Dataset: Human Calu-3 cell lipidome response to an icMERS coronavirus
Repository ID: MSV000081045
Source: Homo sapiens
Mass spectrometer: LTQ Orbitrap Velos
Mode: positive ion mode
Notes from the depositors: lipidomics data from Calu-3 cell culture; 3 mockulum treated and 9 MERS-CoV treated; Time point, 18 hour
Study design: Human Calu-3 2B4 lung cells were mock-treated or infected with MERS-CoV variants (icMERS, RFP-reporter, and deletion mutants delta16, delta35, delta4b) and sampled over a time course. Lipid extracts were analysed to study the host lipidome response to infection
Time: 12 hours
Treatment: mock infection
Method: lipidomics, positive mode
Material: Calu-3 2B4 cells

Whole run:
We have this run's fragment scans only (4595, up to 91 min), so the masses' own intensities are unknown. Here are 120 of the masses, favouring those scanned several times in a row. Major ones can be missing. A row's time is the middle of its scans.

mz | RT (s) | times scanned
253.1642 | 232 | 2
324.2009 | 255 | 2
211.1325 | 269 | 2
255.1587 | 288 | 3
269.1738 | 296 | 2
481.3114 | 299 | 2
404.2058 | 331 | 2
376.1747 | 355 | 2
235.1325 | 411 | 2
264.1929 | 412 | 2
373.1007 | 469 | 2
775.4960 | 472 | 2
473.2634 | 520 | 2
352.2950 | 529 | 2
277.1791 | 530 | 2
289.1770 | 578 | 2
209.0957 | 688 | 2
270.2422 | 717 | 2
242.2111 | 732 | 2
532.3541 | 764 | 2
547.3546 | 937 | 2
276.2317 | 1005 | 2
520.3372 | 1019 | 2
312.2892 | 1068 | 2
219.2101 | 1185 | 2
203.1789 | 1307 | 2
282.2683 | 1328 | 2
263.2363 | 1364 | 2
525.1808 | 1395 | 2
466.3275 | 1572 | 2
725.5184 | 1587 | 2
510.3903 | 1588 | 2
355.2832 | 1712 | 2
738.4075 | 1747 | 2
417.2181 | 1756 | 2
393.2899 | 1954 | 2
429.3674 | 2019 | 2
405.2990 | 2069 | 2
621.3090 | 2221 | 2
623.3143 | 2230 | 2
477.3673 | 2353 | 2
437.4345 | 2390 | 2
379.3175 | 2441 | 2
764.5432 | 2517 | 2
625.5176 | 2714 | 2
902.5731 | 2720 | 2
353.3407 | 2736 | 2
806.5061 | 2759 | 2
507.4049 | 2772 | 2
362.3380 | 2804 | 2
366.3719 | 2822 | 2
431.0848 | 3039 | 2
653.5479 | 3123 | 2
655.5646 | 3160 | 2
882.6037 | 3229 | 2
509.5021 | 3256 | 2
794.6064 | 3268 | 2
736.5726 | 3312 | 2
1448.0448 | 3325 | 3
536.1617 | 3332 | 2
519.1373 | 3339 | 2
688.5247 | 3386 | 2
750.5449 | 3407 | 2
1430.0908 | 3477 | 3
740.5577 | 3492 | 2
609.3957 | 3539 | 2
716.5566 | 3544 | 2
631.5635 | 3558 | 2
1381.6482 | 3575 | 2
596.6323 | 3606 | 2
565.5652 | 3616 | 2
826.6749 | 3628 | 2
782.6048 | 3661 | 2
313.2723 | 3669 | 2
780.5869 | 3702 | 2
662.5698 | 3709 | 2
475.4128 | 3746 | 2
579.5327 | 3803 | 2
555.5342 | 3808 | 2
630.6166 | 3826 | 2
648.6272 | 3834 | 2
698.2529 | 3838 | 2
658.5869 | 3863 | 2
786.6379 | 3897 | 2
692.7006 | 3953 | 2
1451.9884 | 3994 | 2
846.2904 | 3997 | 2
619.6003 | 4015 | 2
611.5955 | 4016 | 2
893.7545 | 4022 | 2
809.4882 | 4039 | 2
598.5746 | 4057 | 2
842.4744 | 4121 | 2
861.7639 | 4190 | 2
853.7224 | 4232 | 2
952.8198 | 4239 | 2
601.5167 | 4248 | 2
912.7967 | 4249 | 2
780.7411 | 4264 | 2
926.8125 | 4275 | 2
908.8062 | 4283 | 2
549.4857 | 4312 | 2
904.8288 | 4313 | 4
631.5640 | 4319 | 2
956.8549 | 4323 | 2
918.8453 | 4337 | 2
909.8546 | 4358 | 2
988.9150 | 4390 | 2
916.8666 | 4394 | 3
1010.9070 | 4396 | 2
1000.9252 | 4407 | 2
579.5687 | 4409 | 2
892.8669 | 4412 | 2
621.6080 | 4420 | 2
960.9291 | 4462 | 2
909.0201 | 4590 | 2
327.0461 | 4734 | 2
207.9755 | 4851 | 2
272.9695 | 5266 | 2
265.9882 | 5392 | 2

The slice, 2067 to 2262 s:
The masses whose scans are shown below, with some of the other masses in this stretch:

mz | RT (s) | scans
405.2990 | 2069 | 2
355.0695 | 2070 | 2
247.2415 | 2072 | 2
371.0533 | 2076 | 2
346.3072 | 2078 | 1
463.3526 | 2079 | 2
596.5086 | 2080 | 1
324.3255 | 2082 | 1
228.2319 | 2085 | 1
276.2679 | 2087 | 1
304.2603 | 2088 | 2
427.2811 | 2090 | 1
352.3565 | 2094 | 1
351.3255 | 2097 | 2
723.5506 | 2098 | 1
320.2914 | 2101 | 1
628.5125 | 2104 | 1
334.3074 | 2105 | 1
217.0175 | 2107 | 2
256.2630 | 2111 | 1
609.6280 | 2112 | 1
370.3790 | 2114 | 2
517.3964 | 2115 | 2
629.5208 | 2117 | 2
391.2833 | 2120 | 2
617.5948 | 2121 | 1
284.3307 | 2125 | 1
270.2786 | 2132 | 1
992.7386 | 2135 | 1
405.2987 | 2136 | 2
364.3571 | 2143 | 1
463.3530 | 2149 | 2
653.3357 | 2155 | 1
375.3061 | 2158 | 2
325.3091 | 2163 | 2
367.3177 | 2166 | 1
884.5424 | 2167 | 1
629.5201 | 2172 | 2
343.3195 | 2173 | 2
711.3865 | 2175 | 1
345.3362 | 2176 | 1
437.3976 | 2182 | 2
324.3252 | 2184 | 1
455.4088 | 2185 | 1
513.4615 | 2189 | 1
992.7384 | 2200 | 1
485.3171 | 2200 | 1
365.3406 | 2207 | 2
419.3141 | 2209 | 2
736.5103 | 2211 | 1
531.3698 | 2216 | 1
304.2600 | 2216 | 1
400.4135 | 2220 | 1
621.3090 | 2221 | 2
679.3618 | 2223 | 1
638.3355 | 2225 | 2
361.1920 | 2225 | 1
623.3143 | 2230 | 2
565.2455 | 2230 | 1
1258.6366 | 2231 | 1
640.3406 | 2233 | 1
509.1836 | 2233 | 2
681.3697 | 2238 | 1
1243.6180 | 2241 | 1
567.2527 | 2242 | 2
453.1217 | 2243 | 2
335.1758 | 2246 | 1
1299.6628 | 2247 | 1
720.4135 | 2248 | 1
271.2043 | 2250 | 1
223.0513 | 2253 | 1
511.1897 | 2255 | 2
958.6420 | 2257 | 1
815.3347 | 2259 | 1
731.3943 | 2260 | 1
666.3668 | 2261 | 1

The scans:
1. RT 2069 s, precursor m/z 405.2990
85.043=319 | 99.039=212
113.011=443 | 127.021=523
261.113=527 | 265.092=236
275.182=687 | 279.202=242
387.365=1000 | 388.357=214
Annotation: Best ion formula, uncertain: C25H41O4+. This scan alone may not settle the call. Some main peaks are unassigned, so the spectrum may be mixed.

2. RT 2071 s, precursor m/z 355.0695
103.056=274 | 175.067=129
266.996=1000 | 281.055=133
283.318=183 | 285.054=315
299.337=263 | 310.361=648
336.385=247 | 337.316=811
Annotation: Reads as siloxane background ion. This scan alone may not settle the call.

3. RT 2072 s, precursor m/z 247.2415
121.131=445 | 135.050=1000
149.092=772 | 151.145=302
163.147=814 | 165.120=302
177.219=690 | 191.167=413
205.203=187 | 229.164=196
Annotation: Composition C18H31+; not identified further. This scan alone may not settle the call. Some main peaks are unassigned, so the spectrum may be mixed.

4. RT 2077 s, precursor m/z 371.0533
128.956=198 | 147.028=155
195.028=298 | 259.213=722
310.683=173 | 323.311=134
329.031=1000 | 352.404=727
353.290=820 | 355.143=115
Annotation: Reads as metal adduct ion. This scan alone may not settle the call.

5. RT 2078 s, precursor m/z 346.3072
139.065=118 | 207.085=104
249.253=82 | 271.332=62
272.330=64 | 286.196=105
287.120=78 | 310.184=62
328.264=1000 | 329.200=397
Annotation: Composition C21H41NNaO+; not identified further. This ion alone may not settle the call.

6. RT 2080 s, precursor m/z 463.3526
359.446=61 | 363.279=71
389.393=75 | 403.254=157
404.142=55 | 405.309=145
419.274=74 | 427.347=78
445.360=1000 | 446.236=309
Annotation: Best ion formula, uncertain: C27H47N2O4+. This scan alone may not settle the call.

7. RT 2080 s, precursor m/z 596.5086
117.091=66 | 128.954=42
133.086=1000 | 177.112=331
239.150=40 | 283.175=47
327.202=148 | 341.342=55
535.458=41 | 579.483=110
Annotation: Tentatively CCCCCCCCCCCCCCCCCCOCCOCCOCCOCCOCCOCCOCCO or a related isomer (C32H66O8, [M+NH4]+). Likely class: Organooxygen compounds.
Peak assignments:
579.483 = C32H67O8+ (loss of NH3)
535.458 = C30H63O7+ (loss of C2H7NO)
327.202 = C14H31O8+
283.175 = C12H27O7+
117.091 = C6H13O2+

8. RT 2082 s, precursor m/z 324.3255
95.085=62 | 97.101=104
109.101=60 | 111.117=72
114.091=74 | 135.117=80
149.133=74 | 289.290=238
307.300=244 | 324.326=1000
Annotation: Ion C21H42NO+, likely [M+H]+ of C21H41NO; structure open. Likely class: Fatty Acyls.
Peak assignments:
324.326 = C21H42NO+ (precursor)
307.300 = C21H39O+ (loss of NH3)
289.290 = C21H37+ (loss of H2O + NH3)
149.133 = C11H17+
135.117 = C10H15+
114.091 = C6H12NO+
111.117 = C8H15+
109.101 = C8H13+
97.101 = C7H13+
95.085 = C7H11+

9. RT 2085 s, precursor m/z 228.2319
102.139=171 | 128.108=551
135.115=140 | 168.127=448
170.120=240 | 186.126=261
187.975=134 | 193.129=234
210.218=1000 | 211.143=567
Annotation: Composition C14H30NO+; not identified further. This scan alone may not settle the call. Some main peaks are unassigned, so the spectrum may be mixed.

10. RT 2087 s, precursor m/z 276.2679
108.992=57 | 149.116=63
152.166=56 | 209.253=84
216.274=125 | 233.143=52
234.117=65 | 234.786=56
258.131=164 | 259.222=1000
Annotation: Best ion formula, uncertain: C19H34N+. This scan alone may not settle the call. Some main peaks are unassigned, so the spectrum may be mixed.

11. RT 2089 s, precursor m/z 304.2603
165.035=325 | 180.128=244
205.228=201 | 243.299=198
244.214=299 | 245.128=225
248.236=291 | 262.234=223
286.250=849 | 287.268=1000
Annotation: Best ion formula, uncertain: C18H35NNaO+. This ion alone may not settle the call. Some main peaks are unassigned, so the spectrum may be mixed.

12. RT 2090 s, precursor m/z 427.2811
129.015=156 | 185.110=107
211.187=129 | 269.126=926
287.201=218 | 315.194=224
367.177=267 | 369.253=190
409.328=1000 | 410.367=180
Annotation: Best ion formula, uncertain: C25H40NaO4+. This ion alone may not settle the call.

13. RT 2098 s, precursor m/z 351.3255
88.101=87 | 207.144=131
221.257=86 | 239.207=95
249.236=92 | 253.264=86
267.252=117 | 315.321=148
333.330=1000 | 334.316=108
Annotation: Composition C23H43O2+; not identified further. This scan alone may not settle the call. Some main peaks are unassigned, so the spectrum may be mixed.

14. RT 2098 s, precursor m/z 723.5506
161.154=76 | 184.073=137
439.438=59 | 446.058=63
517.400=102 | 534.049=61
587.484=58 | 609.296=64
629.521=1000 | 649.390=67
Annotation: Small ions: 161.154 C9H21O2+. Candidate ion formulas, none certain: C41H75N2O8+ 0.15.

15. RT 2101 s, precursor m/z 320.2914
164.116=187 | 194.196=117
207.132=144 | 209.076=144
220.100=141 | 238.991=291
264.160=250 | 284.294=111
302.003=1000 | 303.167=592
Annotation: Best ion formula, uncertain: C19H39NNaO+. This ion alone may not settle the call. Some main peaks are unassigned, so the spectrum may be mixed.

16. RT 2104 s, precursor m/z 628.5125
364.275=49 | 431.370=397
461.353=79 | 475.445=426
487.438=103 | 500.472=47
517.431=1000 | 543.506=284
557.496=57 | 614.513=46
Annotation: Reads as inorganic or metal-containing ion. This scan alone may not settle the call.

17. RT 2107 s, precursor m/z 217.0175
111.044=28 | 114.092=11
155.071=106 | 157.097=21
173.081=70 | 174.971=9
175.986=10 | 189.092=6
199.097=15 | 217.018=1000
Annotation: Small ions: 111.044 C6H7O2+.

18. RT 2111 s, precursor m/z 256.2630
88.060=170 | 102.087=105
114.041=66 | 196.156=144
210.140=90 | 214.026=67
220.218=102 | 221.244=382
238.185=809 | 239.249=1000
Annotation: Best ion formula, uncertain: C16H34NO+. This scan alone may not settle the call. Some main peaks are unassigned, so the spectrum may be mixed.

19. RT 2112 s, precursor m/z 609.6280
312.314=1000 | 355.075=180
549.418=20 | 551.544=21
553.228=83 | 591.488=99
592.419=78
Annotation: Reads as siloxane background ion. This scan alone may not settle the call.

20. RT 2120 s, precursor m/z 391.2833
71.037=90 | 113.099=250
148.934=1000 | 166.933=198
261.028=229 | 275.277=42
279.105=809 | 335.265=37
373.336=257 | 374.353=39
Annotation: Best ion formula, uncertain: C24H39O4+. Some main peaks are unassigned, so the spectrum may be mixed.

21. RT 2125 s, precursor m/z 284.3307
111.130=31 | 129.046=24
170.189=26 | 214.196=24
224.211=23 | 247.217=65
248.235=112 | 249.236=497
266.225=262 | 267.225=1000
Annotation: Best ion formula, uncertain: C19H42N+. Some main peaks are unassigned, so the spectrum may be mixed.

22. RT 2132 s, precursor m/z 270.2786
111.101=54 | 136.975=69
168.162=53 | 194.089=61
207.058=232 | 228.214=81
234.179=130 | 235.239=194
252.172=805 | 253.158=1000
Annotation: Best ion formula, uncertain: C17H36NO+. This scan alone may not settle the call. Some main peaks are unassigned, so the spectrum may be mixed.

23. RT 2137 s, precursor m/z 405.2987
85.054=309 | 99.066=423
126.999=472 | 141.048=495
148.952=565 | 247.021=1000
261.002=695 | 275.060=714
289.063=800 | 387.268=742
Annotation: Small ions: 99.066 C3H7N4+.

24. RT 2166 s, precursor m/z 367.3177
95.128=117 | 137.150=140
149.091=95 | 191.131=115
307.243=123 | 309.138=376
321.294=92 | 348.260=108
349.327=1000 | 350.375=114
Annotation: Best ion formula, uncertain: C21H44NaO3+. This ion alone may not settle the call.

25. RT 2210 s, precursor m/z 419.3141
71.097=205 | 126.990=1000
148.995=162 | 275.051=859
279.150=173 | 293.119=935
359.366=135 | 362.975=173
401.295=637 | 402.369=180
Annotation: Best ion formula, uncertain: C26H43O4+. This scan alone may not settle the call. Some main peaks are unassigned, so the spectrum may be mixed.

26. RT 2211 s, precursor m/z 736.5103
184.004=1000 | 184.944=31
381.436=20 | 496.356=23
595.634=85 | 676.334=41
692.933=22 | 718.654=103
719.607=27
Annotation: Likely the lipid PS 32:0 (C38H74NO10P, [M+H]+).

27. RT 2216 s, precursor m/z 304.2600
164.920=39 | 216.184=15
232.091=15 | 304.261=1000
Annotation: Best ion formula, uncertain: C18H35NNaO+. This ion alone may not settle the call.

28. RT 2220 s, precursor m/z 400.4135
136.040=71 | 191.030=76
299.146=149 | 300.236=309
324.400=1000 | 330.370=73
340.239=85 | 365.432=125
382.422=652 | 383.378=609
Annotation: Best ion formula, uncertain: C25H54NO2+. This scan alone may not settle the call.

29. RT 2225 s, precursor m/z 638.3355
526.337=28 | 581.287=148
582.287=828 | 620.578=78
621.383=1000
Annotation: Best ion formula, uncertain: C33H54NO7P2+. This ion alone may not settle the call. Some main peaks are unassigned, so the spectrum may be mixed.

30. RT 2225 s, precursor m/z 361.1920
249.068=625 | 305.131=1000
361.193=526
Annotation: Best ion formula, uncertain: C21H30O3P+. Likely class: Benzene and substituted derivatives.
Candidates for C21H29O3P [M+H]+, with the chance of each:
0.19 CC(C)(C)c1ccc(OP(C)(=O)Oc2ccc(C(C)(C)C)cc2)cc1
0.03 CC(C)(C)c1ccccc1OP(C)(=O)Oc1ccccc1C(C)(C)C (in silico)
0.78 other
Peak assignments:
361.193 = C21H30O3P+ (precursor)
305.131 = C17H22O3P+ (loss of C4H8)
249.068 = C13H14O3P+

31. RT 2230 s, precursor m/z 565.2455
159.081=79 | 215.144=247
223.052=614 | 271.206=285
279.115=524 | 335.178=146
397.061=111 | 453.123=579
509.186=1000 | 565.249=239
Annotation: Best ion formula, uncertain: C29H43O7P2+.
Peak assignments:
565.249 = C29H43O7P2+ (precursor)
509.186 = C25H35O7P2+ (loss of C4H8)
453.123 = C21H27O7P2+
397.061 = C17H19O7P2+
335.178 = C19H28O3P+
279.115 = C15H20O3P+
271.206 = C19H27O+
223.052 = C11H12O3P+
215.144 = C15H19O+
159.081 = C11H11O+

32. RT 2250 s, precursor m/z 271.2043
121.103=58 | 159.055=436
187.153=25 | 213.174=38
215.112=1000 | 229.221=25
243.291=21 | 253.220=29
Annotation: Best ion formula, uncertain: C19H27O+. The call may need more than this one scan. Some main peaks are unassigned, so the spectrum may be mixed.

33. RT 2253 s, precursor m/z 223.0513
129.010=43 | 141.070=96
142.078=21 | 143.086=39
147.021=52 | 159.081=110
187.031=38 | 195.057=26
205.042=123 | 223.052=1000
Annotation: Best ion formula, uncertain: C12H12ClO2+. The call may need more than this one scan.
Peak assignments:
223.052 = C12H12ClO2+ (precursor)
205.042 = C12H10ClO+ (loss of H2O)
195.057 = C11H12ClO+ (loss of CO)
187.031 = C12H8Cl+ (loss of 2 H2O)
159.081 = C11H11O+ (loss of CHClO)
147.021 = C6H8ClO2+ (loss of C6H4)
143.086 = C11H11+ (loss of CHClO2)
142.078 = C11H10+•
141.070 = C11H9+ (loss of CH3ClO2)
129.010 = C6H6ClO+ (loss of C6H6O)

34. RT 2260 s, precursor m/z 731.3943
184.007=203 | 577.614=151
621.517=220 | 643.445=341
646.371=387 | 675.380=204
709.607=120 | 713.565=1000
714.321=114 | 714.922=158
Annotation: Best ion formula, uncertain: C38H60NaO12+. This scan alone may not settle the call.

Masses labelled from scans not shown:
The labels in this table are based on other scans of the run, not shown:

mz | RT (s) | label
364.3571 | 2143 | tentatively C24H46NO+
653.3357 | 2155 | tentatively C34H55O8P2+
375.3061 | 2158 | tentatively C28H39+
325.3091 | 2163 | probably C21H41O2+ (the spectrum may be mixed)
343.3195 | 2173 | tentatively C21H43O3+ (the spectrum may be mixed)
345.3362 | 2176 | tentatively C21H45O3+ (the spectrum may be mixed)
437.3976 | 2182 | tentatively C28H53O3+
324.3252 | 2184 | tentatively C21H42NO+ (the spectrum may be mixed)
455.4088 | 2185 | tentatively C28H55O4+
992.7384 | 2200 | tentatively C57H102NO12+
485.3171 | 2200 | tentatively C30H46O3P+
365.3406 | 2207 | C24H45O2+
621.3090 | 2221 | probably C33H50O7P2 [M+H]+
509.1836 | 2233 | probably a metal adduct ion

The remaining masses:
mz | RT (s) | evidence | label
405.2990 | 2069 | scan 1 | tentatively C25H41O4+ (the spectrum may be mixed)
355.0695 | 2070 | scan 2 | probably a siloxane background ion
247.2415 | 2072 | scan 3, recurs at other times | probably C18H31+ (the spectrum may be mixed) (perhaps background, or a peak's tail)
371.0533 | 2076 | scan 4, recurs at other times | probably a metal adduct ion (perhaps background, or a peak's tail)
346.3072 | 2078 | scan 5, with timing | probably [M+Na]+ of the molecule that gives 324.3255 (C21H41NO)
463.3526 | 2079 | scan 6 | tentatively C27H47N2O4+
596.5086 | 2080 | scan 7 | tentatively CCCCCCCCCCCCCCCCCCOCCOCCOCCOCCOCCOCCOCCO or an isomer, C32H66O8 [M+NH4]+, usually a lab contaminant
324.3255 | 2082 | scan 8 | probably C21H41NO [M+H]+
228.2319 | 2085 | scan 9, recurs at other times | probably C14H30NO+ (the spectrum may be mixed) (perhaps background, or a peak's tail)
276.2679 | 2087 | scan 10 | tentatively C19H34N+ (the spectrum may be mixed)
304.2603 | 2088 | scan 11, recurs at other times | tentatively C18H35NNaO+ (the spectrum may be mixed) (perhaps background, or a peak's tail)
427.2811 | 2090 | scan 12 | tentatively C25H40NaO4+
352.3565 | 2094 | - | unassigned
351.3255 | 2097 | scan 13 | probably C23H43O2+ (the spectrum may be mixed)
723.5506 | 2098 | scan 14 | unassigned
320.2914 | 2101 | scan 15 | tentatively C19H39NNaO+ (the spectrum may be mixed)
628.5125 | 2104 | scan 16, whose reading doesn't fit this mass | unassigned
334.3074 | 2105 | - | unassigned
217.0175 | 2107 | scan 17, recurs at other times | unassigned (perhaps background, or a peak's tail)
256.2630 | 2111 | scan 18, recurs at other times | tentatively C16H34NO+ (the spectrum may be mixed) (perhaps background, or a peak's tail)
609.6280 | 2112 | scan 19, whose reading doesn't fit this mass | unassigned
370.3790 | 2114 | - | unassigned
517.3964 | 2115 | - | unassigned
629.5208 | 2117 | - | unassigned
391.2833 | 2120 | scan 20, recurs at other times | tentatively C24H39O4+ (the spectrum may be mixed) (perhaps background, or a peak's tail)
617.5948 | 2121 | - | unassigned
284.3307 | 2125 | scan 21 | tentatively C19H42N+ (the spectrum may be mixed)
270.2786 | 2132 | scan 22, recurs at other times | tentatively C17H36NO+ (the spectrum may be mixed) (perhaps background, or a peak's tail)
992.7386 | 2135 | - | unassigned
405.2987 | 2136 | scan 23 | unassigned
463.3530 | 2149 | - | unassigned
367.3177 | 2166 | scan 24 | tentatively C21H44NaO3+
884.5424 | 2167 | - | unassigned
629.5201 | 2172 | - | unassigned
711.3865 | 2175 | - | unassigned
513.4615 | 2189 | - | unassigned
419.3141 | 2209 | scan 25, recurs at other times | tentatively C26H43O4+ (the spectrum may be mixed) (perhaps background, or a peak's tail)
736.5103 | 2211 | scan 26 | likely PS 32:0, C38H74NO10P [M+H]+
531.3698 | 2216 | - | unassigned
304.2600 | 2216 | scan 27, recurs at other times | tentatively C18H35NNaO+ (perhaps background, or a peak's tail)
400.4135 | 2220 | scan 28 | tentatively C25H54NO2+
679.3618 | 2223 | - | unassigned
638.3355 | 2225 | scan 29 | tentatively C33H54NO7P2+ (the spectrum may be mixed)
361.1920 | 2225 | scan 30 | tentatively C21H30O3P+
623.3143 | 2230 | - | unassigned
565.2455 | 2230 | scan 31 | tentatively C29H43O7P2+
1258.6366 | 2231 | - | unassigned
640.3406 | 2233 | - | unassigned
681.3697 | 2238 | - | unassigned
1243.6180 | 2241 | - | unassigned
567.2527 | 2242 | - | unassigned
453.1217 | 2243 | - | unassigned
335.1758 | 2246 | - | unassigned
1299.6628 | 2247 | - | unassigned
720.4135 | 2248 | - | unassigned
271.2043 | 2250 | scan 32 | tentatively C19H27O+ (the spectrum may be mixed)
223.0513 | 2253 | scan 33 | tentatively C12H12ClO2+
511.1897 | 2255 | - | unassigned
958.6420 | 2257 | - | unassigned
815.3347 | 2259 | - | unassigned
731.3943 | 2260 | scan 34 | tentatively C38H60NaO12+
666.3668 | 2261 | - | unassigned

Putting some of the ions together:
- At 2082 s, 2 masses probably come from one molecule, C21H41NO: 324.3255 [M+H]+ and 346.3072 [M+Na]+.